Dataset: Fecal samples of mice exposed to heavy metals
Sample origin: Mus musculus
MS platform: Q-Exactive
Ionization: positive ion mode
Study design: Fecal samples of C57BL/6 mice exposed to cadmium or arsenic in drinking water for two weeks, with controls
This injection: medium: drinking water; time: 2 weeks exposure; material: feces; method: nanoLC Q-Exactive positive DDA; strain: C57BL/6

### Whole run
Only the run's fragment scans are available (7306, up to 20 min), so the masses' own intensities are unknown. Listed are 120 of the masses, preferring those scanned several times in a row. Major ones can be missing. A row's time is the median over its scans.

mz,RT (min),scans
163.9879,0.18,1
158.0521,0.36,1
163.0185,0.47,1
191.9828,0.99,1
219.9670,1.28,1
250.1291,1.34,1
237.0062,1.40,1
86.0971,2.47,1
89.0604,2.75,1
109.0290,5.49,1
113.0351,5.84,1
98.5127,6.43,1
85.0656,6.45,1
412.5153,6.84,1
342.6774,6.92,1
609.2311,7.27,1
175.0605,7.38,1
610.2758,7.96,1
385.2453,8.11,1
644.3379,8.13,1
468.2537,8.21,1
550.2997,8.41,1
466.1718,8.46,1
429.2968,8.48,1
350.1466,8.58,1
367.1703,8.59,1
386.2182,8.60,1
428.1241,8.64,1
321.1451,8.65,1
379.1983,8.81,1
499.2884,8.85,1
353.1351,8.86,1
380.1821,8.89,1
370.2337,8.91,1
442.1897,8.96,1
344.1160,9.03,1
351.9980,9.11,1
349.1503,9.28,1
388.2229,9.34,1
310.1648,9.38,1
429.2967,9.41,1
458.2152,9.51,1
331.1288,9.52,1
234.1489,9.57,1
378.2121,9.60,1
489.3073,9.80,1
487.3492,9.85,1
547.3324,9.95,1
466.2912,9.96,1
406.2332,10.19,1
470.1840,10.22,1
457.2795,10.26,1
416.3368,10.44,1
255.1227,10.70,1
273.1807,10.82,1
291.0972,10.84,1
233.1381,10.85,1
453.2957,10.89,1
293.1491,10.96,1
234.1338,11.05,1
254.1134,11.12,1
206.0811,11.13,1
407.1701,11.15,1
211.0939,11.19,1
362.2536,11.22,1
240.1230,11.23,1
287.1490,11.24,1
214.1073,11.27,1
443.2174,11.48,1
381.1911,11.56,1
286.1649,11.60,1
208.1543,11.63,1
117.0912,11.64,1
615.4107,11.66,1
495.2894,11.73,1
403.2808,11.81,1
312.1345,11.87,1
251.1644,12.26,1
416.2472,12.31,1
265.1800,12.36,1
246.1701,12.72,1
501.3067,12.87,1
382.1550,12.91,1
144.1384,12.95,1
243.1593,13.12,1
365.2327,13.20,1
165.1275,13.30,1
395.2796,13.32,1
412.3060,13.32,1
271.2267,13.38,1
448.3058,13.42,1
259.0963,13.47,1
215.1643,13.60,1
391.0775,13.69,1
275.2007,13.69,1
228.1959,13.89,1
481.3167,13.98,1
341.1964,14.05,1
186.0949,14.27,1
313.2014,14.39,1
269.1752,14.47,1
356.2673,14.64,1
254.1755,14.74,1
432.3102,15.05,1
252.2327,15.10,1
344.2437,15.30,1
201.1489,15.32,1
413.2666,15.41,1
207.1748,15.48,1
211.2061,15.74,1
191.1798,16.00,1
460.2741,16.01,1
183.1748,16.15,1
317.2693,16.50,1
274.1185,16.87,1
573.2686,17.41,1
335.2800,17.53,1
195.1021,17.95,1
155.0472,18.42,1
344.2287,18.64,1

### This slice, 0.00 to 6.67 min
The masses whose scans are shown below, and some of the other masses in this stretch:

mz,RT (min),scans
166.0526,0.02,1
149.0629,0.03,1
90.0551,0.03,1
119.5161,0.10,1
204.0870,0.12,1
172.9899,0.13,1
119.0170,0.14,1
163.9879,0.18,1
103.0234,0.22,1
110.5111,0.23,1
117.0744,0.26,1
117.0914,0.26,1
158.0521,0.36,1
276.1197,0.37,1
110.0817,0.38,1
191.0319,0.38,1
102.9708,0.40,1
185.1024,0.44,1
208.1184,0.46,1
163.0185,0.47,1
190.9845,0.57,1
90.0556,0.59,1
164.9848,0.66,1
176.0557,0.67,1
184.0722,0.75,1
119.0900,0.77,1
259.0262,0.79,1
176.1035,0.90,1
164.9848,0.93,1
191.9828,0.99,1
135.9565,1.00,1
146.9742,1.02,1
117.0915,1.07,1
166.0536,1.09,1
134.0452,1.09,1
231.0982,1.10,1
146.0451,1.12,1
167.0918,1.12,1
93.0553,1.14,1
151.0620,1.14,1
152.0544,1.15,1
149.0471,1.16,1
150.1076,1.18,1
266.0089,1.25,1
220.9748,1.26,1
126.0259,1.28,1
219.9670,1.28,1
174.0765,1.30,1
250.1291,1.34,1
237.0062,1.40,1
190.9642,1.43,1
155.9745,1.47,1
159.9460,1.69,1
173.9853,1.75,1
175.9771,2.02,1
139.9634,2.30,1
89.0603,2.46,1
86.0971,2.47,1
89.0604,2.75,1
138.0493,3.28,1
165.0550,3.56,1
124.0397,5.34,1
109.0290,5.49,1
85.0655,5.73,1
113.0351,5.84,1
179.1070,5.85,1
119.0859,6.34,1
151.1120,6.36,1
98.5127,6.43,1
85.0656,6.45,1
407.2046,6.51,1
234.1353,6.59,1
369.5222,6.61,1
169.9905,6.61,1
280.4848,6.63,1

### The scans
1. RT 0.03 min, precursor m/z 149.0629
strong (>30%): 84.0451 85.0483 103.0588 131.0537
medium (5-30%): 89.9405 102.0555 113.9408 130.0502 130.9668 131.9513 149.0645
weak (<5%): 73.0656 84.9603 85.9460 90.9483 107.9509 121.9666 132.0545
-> Neutral losses: H2O to 131.0537, CH2O2 to 103.0588.

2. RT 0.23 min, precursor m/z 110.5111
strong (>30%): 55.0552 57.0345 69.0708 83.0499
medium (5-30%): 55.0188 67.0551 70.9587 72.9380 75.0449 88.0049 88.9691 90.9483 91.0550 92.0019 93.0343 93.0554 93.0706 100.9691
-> No confident match or formula.

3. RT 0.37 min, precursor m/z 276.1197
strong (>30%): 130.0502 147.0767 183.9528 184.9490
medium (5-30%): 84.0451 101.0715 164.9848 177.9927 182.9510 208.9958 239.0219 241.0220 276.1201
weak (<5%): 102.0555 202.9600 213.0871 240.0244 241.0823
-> The ion is C10H18N3O6+.
Fragment ions: m/z 84.0451 C4H6NO+; m/z 101.0715 C4H9N2O+; m/z 102.0555 C4H8NO2+; m/z 130.0502 C5H8NO3+; m/z 147.0767 C5H11N2O3+; m/z 276.1201 precursor

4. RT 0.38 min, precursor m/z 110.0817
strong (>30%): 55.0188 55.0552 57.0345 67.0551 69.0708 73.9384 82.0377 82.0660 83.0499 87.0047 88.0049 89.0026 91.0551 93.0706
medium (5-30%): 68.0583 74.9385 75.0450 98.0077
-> Tentatively Glycerol, OCC(O)CO (C3H8O3, [M+NH4]+). Much of the strong signal is not assigned to this ion.

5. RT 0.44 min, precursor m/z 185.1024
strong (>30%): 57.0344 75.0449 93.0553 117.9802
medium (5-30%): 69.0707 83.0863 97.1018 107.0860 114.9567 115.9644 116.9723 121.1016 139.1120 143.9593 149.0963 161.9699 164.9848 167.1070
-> Elutes with scan 4, and together they fit one molecule, C3H8O3, as [M+NH4]+ there and [2M+H]+ here. That would make the ion C6H17O6+.
Fragment ions: m/z 57.0344 C3H5O+; m/z 69.0707 C5H9+; m/z 75.0449 C3H7O2+; m/z 93.0553 C3H9O3+

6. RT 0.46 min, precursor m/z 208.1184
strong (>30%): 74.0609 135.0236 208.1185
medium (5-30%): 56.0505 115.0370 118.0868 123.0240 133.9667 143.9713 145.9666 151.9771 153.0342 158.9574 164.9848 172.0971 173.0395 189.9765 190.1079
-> The ion is C8H18NO5+.

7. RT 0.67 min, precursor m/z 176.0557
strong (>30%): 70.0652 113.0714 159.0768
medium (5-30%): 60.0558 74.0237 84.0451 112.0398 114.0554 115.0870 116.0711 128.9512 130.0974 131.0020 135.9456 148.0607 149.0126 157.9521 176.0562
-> Best ion formula, uncertain: C6H10NO5+. The call may need more than this one scan. Much of the strong signal is not assigned to this ion.

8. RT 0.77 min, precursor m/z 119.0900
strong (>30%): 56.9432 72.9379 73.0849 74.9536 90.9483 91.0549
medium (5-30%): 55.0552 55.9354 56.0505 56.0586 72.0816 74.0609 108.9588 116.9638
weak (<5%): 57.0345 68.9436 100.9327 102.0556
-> Neutral losses: CH2O2 to 73.0849.

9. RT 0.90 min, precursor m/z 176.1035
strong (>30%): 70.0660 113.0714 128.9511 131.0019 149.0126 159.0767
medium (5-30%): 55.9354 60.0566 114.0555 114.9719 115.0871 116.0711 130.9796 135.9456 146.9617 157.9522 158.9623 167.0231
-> Tentatively Citrulline, NC(=O)NCCCC(N)C(=O)O (C6H13N3O3, [M+H]+). A better scan would help confirm this.
Ranked candidates for C6H13N3O3 [M+H]+: Citrulline, NC(=O)NCCCC(N)C(=O)O 0.54; something else 0.46
Fragment ions: m/z 70.0660 C4H8N+; m/z 113.0714 C5H9N2O+; m/z 114.0555 C5H8NO2+; m/z 115.0871 C5H11N2O+; m/z 116.0711 C5H10NO2+; m/z 159.0767 C6H11N2O3+

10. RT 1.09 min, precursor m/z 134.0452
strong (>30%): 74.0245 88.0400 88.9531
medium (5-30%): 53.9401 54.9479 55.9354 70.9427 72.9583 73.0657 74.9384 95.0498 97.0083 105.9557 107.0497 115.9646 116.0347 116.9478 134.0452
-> [M+H]+ of C4H7NO4, probably Aspartic acid, NC(CC(=O)O)C(=O)O.
Ranked candidates for C4H7NO4 [M+H]+: Aspartic acid, NC(CC(=O)O)C(=O)O 0.79; something else 0.21
Fragment ions: m/z 74.0245 C2H4NO2+; m/z 88.0400 C3H6NO2+; m/z 116.0347 C4H6NO3+; m/z 134.0452 precursor

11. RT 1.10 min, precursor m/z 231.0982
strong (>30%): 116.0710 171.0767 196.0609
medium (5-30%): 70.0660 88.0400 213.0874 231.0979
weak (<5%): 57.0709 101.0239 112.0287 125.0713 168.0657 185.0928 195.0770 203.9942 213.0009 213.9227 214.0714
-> Likely Aspartyl-proline, NC(CC(=O)O)C(=O)N1CCCC1C(=O)O or a close isomer (C9H14N2O5, [M+H]+).
Fragment ions: m/z 70.0660 C4H8N+; m/z 88.0400 C3H6NO2+; m/z 116.0710 C5H10NO2+; m/z 125.0713 C6H9N2O+; m/z 168.0657 C8H10NO3+; m/z 171.0767 C7H11N2O3+; m/z 195.0770 C9H11N2O3+; m/z 196.0609 C9H10NO4+; m/z 213.0874 C9H13N2O4+; m/z 214.0714 C9H12NO5+; m/z 231.0979 precursor

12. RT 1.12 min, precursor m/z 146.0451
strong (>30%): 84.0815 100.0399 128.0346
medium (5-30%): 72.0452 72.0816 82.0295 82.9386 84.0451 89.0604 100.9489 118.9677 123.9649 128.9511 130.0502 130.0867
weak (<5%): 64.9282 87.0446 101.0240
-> C5H8NO4+; most likely C5H7NO4 as [M+H]+. No structure assigned.
Fragment ions: m/z 72.0452 C3H6NO+; m/z 82.0295 C4H4NO+; m/z 84.0451 C4H6NO+; m/z 87.0446 C4H7O2+; m/z 100.0399 C4H6NO2+; m/z 101.0240 C4H5O3+; m/z 128.0346 C5H6NO3+

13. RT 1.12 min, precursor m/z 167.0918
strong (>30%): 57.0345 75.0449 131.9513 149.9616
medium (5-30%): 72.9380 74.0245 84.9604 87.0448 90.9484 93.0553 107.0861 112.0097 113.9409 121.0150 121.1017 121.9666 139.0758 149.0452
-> C6H15O5+; most likely C6H14O5 as [M+H]+. No structure assigned. Much of the strong signal is not assigned to this ion.

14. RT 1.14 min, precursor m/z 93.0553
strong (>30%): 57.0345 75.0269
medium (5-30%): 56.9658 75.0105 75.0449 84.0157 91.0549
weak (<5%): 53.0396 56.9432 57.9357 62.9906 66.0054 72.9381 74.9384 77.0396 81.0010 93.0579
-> Best ion formula, uncertain: C3H9O3+. Possibly formed in the source.
Fragment ions: m/z 57.0345 C3H5O+; m/z 75.0449 C3H7O2+

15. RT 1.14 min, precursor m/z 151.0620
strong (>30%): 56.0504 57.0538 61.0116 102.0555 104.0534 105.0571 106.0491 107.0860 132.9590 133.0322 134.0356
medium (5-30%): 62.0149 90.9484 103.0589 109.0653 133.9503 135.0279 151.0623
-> The ion is C5H12NO2S+. What was isolated is the M+1 isotope of that ion.

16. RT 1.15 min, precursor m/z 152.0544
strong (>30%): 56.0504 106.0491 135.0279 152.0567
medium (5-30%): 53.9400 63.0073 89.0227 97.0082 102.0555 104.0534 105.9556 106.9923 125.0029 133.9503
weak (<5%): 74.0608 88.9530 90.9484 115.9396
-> Neutral losses: NH3 to 135.0279, CH2O2 to 106.0491. By mass alone: 102.0555 C4H8NO2+, 89.0227 C3H5O3+, 74.0608 C3H8NO+.

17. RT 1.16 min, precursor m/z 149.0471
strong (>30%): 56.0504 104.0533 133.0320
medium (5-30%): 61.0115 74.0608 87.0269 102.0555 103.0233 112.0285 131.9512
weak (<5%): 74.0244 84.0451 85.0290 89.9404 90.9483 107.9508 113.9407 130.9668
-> By mass alone: 74.0608 C3H8NO+, 56.0504 C3H6N+.

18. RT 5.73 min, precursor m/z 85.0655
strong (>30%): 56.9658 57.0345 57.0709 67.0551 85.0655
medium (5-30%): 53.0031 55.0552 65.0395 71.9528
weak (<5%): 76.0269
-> C5H9O+; most likely C5H8O as [M+H]+. No structure assigned.
Ranked candidates for C5H8O [M+H]+: Cyclopentanone, O=C1CCCC1 0.25; something else 0.75
Fragment ions: m/z 55.0552 C4H7+; m/z 57.0345 C3H5O+; m/z 57.0709 C4H9+; m/z 67.0551 C5H7+; m/z 85.0655 precursor

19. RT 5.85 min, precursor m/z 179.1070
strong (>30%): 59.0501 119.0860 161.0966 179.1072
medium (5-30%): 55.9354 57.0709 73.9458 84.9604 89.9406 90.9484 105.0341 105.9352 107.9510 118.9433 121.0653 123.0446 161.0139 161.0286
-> C11H15O2+; most likely C11H14O2 as [M+H]+. No structure assigned.
Ranked candidates for C11H14O2 [M+H]+: 4-tert-Butylbenzoic acid, CC(C)(C)c1ccc(C(=O)O)cc1 0.10; 1-[4-(2-hydroxypropan-2-yl)phenyl]ethanone, CC(=O)c1ccc(C(C)(C)O)cc1 0.03; 2-tert-butylbenzoic acid, CC(C)(C)c1ccccc1C(=O)O 0.03; something else 0.84
Fragment ions: m/z 57.0709 C4H9+; m/z 59.0501 C3H7O+; m/z 105.0341 C7H5O+; m/z 119.0860 C9H11+; m/z 121.0653 C8H9O+; m/z 123.0446 C7H7O2+; m/z 161.0966 C11H13O+; m/z 179.1072 precursor

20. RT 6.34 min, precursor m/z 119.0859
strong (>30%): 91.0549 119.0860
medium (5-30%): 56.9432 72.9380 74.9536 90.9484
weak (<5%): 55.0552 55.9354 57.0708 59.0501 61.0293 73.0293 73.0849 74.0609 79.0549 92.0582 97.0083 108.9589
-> The ion is C9H11+. Possibly formed in the source.
Fragment ions: m/z 91.0549 C7H7+; m/z 119.0860 precursor

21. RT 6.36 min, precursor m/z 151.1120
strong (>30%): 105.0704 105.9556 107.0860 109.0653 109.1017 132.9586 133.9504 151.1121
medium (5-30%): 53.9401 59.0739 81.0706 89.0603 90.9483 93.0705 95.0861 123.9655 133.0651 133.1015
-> The ion is C10H15O+.
Fragment ions: m/z 81.0706 C6H9+; m/z 93.0705 C7H9+; m/z 95.0861 C7H11+; m/z 105.0704 C8H9+; m/z 107.0860 C8H11+; m/z 109.0653 C7H9O+; m/z 109.1017 C8H13+; m/z 133.1015 C10H13+; m/z 151.1121 precursor

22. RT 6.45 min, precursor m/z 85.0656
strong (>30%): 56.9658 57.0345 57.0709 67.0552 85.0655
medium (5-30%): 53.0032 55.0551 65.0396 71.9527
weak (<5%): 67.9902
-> C5H9O+; most likely C5H8O as [M+H]+. No structure assigned.
Ranked candidates for C5H8O [M+H]+: Cyclopentanone, O=C1CCCC1 0.42; something else 0.58
Fragment ions: m/z 55.0551 C4H7+; m/z 57.0345 C3H5O+; m/z 57.0709 C4H9+; m/z 67.0552 C5H7+; m/z 85.0655 precursor

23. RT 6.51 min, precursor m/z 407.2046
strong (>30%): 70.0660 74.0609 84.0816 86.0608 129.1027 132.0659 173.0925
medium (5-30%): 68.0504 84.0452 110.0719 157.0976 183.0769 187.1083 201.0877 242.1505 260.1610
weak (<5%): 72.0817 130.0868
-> By mass alone: 173.0925 C7H13N2O3+, 132.0659 C5H10NO3+, 86.0608 C4H8NO+, 84.0816 C5H10N+, 84.0452 C4H6NO+, 74.0609 C3H8NO+, 70.0660 C4H8N+, 68.0504 C4H6N+. Often a marker: 84.0816 (lysine or pipecolate immonium), 70.0660 (proline immonium); isomers are possible. Ranked ion formulas (unconfirmed): C18H27N6O5+ 0.11.

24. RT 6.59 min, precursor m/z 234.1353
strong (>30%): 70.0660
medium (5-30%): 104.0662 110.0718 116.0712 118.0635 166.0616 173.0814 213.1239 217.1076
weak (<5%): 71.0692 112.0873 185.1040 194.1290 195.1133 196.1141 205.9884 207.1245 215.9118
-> Best ion formula, uncertain: C10H20NO5+. The call may need more than this one scan.
Fragment ions: m/z 173.0814 C8H13O4+; m/z 217.1076 C10H17O5+

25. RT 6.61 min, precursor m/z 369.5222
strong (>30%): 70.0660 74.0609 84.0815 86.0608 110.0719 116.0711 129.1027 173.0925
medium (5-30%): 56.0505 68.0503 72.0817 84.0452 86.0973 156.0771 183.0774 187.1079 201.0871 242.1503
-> By mass alone: 156.0771 C6H10N3O2+, 116.0711 C5H10NO2+, 86.0973 C5H12N+, 86.0608 C4H8NO+, 84.0815 C5H10N+, 84.0452 C4H6NO+, 74.0609 C3H8NO+, 72.0817 C4H10N+, 70.0660 C4H8N+, 68.0503 C4H6N+, 56.0505 C3H6N+. Often a marker: 84.0815 (lysine or pipecolate immonium), 84.0452 (glutamate or glutamine fragment), 70.0660 (proline immonium); isomers are possible.

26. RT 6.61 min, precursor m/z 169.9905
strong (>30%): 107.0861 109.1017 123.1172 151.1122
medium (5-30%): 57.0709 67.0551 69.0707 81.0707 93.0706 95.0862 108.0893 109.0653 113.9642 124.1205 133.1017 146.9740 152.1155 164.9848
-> Not annotated.

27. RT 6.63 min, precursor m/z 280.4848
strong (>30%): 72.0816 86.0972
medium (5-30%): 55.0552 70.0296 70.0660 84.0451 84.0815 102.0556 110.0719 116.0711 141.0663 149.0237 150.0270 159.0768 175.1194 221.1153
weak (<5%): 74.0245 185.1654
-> By mass alone: 72.0816 C4H10N+, 70.0660 C4H8N+, 70.0296 C3H4NO+, 55.0552 C4H7+. Often a marker: 70.0660 (proline immonium); isomers are possible.

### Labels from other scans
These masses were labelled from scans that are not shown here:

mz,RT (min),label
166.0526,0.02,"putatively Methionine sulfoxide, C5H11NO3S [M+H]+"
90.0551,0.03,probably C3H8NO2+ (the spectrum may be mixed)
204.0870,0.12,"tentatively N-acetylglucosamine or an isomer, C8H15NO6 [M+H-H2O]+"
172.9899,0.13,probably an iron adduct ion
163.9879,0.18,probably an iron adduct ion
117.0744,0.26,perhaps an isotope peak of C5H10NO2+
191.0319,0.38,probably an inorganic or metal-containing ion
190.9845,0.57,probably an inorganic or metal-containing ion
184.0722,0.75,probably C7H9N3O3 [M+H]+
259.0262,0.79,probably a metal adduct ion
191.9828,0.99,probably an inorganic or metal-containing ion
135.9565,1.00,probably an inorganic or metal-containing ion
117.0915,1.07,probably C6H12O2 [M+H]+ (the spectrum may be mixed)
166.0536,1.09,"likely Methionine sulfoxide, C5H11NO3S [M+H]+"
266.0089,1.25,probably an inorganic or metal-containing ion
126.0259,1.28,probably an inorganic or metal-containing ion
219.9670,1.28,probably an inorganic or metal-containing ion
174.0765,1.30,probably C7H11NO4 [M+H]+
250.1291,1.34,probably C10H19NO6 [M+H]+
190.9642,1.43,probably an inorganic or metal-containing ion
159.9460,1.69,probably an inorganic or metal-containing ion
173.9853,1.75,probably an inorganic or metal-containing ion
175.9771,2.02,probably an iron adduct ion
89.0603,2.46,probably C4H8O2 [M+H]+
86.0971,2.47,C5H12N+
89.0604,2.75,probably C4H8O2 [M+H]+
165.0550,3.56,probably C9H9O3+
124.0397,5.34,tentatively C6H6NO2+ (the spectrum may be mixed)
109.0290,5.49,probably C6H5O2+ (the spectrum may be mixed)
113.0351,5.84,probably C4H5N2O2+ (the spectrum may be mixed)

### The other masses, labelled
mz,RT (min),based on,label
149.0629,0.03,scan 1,unassigned
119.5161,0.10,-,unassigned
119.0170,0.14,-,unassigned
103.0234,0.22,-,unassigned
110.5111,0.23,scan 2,unassigned
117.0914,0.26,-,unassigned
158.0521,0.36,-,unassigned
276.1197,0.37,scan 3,C10H18N3O6+
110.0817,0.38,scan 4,"tentatively Glycerol, C3H8O3 [M+NH4]+ (the spectrum may be mixed)"
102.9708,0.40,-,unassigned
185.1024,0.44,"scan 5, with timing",probably [2M+H]+ of the molecule that gives 110.0817 (tentatively Glycerol)
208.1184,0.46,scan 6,probably C8H18NO5+
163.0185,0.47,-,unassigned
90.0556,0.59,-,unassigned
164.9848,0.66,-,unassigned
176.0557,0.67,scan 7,tentatively C6H10NO5+ (the spectrum may be mixed)
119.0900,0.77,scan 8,unassigned
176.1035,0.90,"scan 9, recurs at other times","tentatively Citrulline, C6H13N3O3 [M+H]+ (perhaps background, or a peak's tail)"
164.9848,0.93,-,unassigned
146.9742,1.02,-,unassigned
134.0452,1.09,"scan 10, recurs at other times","likely Aspartic acid, C4H7NO4 [M+H]+ (perhaps background, or a peak's tail)"
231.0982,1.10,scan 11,"likely Aspartyl-proline or an isomer, C9H14N2O5 [M+H]+"
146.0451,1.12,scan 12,probably C5H7NO4 [M+H]+
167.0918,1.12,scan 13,probably C6H14O5 [M+H]+ (the spectrum may be mixed)
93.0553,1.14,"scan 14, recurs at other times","tentatively C3H9O3+ (perhaps background, or a peak's tail)"
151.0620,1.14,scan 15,perhaps an isotope peak of C5H12NO2S+
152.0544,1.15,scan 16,unassigned
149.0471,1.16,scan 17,unassigned
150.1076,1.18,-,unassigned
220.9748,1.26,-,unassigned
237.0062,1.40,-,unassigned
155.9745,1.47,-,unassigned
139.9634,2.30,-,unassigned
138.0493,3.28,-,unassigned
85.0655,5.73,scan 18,probably C5H8O [M+H]+
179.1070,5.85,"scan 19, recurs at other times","probably C11H14O2 [M+H]+ (perhaps background, or a peak's tail)"
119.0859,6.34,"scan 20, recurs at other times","probably C9H11+ (perhaps background, or a peak's tail)"
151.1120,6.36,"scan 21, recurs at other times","C10H15O+ (perhaps background, or a peak's tail)"
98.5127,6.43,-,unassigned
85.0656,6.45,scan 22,probably C5H8O [M+H]+
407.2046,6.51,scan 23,unassigned
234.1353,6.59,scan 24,tentatively C10H20NO5+
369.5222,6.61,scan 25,unassigned
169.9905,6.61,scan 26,unassigned
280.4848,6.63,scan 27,unassigned

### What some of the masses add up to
- At 0.38 min, 2 masses probably come from one molecule, tentatively Glycerol (C3H8O3): 110.0817 [M+NH4]+ and 185.1024 [2M+H]+.